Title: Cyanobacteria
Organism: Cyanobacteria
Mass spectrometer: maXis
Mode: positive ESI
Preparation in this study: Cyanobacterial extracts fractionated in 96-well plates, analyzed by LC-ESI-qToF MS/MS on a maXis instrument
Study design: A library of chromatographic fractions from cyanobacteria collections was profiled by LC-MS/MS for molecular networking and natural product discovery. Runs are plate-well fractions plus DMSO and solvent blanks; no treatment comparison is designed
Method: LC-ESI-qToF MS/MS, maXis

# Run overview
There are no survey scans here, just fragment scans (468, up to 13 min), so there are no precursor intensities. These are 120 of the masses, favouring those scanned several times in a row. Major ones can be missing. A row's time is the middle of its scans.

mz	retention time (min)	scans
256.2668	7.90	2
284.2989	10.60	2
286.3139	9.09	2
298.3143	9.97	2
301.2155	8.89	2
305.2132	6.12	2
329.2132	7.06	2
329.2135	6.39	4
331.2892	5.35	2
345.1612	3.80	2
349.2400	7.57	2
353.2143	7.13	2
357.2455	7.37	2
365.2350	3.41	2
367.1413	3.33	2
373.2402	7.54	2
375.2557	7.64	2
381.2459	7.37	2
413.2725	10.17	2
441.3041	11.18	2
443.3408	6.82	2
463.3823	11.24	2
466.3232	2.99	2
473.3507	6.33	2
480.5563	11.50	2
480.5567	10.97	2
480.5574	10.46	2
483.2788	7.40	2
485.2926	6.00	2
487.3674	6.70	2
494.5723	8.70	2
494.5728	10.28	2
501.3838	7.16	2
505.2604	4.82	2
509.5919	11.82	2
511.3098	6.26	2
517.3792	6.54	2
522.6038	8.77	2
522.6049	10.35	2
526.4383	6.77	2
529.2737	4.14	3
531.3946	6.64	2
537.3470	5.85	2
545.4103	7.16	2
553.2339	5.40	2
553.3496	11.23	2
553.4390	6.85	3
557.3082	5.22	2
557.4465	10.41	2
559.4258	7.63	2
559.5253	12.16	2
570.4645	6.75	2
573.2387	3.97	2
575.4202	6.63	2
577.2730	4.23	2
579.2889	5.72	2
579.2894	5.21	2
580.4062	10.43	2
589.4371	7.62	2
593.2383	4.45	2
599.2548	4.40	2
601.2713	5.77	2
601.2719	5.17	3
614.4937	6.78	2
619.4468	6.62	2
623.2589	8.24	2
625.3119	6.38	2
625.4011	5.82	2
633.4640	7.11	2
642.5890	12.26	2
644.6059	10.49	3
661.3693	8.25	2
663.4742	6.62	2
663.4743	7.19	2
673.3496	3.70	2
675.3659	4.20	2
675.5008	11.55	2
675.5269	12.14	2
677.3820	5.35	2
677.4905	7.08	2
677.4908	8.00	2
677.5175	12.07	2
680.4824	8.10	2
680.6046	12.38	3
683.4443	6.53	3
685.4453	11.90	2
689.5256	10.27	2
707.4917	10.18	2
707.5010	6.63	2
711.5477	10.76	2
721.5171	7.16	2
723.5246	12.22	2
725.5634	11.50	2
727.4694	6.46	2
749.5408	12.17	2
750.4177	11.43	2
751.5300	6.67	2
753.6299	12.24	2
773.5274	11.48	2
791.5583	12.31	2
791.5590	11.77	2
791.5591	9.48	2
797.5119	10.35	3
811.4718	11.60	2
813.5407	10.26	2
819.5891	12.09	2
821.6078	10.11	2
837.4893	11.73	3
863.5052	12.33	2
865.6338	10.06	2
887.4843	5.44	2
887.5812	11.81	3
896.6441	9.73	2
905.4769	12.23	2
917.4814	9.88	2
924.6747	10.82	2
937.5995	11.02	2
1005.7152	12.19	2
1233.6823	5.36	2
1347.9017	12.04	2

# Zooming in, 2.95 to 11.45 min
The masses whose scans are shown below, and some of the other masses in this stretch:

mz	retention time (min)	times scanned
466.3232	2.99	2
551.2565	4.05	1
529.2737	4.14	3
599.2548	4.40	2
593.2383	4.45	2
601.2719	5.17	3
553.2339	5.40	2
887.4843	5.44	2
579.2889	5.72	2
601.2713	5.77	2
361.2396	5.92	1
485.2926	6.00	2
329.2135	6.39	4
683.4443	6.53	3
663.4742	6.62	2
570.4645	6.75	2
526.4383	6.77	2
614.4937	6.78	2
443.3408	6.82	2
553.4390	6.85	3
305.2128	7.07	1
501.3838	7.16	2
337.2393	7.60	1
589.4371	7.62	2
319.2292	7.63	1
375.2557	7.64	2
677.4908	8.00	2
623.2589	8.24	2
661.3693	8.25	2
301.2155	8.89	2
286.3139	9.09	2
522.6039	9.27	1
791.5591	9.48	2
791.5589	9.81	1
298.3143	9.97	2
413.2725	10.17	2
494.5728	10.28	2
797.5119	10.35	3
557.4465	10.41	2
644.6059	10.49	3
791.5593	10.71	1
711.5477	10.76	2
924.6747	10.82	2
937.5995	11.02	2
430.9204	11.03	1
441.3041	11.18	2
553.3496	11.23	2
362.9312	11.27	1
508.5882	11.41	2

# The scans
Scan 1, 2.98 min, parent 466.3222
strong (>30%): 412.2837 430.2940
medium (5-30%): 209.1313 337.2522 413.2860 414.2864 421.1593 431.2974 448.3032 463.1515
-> Tentative composition C26H44NO6+. A better scan would help confirm this.
Peaks: 448.3032 C26H42NO5+ (H2O lost); 430.2940 C26H40NO4+ (2 H2O lost); 412.2837 C26H38NO3+ (3 H2O lost); 337.2522 C24H33O+; 209.1313 C16H17+

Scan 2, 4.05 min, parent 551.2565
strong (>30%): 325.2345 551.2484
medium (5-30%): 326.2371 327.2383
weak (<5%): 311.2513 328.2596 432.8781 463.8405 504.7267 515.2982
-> Tentatively the lipid SQMG 14:0 (C23H44O11S, [M+Na]+). Another ion of the same compound would help confirm this.

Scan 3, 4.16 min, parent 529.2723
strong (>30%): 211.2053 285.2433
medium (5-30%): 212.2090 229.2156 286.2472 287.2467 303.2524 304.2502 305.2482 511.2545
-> Tentatively the lipid SQMG 14:0 (C23H44O11S, [M+H]+). A better scan would help confirm this.
Peaks: 511.2545 C23H43O10S+ (H2O lost); 303.2524 C17H35O4+; 285.2433 C17H33O3+; 229.2156 C14H29O2+; 211.2053 C14H27O+

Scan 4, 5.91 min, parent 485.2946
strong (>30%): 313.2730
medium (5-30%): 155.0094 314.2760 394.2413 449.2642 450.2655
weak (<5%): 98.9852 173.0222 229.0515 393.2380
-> Likely the lipid LPG 16:0 (C22H45O9P, [M+H]+).
Peaks: 449.2642 C22H42O7P+ (2 H2O lost); 313.2730 C19H37O3+; 155.0094 C3H8O5P+

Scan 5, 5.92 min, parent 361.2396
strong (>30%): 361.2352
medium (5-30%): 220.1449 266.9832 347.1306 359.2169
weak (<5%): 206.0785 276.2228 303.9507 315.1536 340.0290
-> Tentative composition C22H33O4+. A better scan would help confirm this.

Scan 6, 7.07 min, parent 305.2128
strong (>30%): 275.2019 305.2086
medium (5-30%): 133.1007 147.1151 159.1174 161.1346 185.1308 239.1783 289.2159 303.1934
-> Tentative composition C19H29O3+.
Peaks: 305.2086 C19H29O3+ (precursor); 275.2019 C18H27O2+ (CH2O lost); 239.1783 C18H23+; 185.1308 C14H17+; 159.1174 C12H15+; 147.1151 C11H15+; 133.1007 C10H13+

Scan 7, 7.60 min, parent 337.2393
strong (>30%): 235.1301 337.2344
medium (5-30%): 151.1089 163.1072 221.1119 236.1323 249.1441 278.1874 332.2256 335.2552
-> Tentative composition C20H33O4+. A better scan would help confirm this.

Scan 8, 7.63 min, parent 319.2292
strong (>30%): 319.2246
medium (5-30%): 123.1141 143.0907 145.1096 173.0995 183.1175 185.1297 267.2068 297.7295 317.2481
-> Tentative composition C20H31O3+. A better scan would help confirm this.

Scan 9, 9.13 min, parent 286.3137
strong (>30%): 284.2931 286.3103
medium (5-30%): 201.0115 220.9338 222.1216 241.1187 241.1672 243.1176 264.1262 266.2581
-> Ion formula C18H40NO+; adduct and structure open. A better scan would help confirm this.

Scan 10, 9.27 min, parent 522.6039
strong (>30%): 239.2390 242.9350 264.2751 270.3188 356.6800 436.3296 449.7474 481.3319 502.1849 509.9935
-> Tentative composition C36H76N+. A better scan would help confirm this.

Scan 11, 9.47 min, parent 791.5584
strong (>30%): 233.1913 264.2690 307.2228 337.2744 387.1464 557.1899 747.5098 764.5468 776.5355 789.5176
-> Ion formula C44H81NaO8P+; adduct and structure open. Another ion of the same compound would help confirm this.

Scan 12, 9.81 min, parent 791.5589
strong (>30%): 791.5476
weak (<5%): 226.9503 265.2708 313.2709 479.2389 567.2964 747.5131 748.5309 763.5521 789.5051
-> Tentative composition C44H81NaO8P+. Another ion of the same compound would help confirm this.

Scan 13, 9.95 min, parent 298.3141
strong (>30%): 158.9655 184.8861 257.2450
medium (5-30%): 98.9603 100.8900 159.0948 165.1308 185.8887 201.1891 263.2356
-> Tentative composition C19H40NO+. A better scan would help confirm this.

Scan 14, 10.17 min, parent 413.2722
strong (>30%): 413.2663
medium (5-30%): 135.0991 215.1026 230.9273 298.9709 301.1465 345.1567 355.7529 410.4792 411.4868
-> Tentative composition C26H37O4+. May be an in-source fragment.

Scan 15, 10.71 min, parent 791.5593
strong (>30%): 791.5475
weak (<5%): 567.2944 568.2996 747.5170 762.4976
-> Tentative composition C44H81NaO8P+. Another ion of the same compound would help confirm this.

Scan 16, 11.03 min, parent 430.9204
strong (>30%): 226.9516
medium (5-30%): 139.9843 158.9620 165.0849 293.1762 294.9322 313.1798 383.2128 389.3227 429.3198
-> Reads as inorganic or metal-containing ion. A better scan would help confirm this.

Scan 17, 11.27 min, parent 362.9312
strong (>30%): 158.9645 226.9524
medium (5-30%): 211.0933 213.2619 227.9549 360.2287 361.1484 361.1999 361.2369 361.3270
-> Reads as inorganic or metal-containing ion.

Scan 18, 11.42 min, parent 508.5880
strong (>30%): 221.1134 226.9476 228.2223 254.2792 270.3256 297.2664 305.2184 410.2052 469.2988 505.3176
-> Tentative composition C35H74N+. A better scan would help confirm this.

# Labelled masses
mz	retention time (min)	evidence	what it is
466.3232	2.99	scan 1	tentatively C26H44NO6+
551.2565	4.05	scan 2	tentatively SQMG 14:0, C23H44O11S [M+Na]+
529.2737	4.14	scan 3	tentatively SQMG 14:0, C23H44O11S [M+H]+
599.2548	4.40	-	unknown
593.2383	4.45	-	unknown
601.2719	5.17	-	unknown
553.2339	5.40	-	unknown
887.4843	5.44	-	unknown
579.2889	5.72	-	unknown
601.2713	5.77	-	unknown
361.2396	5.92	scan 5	tentatively C22H33O4+
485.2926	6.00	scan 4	likely LPG 16:0, C22H45O9P [M+H]+
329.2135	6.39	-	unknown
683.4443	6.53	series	probably a PEG-type polymer or detergent, in a series 44.026 Da apart in neutral mass
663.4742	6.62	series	probably a PEG-type polymer or detergent, in a series 44.026 Da apart in neutral mass
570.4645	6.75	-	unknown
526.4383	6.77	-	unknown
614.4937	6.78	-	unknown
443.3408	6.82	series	probably a PEG-type polymer or detergent, in a series 44.026 Da apart in neutral mass
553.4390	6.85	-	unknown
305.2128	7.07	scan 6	tentatively C19H29O3+
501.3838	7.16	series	probably a PEG-type polymer or detergent, in a series 44.026 Da apart in neutral mass
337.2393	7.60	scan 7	tentatively C20H33O4+
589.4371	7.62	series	probably a PEG-type polymer or detergent, in a series 44.026 Da apart in neutral mass
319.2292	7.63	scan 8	tentatively C20H31O3+
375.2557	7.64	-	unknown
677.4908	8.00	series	probably a PEG-type polymer or detergent, in a series 44.026 Da apart in neutral mass
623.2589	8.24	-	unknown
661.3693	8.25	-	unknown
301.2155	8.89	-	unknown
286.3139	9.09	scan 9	probably C18H40NO+
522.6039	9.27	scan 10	tentatively C36H76N+
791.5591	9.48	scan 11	probably C44H81NaO8P+
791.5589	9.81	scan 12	tentatively C44H81NaO8P+
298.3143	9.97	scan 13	tentatively C19H40NO+
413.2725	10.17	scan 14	tentatively C26H37O4+
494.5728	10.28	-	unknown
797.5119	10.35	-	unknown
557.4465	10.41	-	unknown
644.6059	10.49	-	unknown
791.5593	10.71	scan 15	tentatively C44H81NaO8P+
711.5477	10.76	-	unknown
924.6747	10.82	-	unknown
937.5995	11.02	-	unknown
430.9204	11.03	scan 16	probably an inorganic or metal-containing ion
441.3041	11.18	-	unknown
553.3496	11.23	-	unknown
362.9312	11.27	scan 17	probably an inorganic or metal-containing ion
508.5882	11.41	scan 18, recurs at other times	tentatively C35H74N+ (perhaps background, or a peak's tail)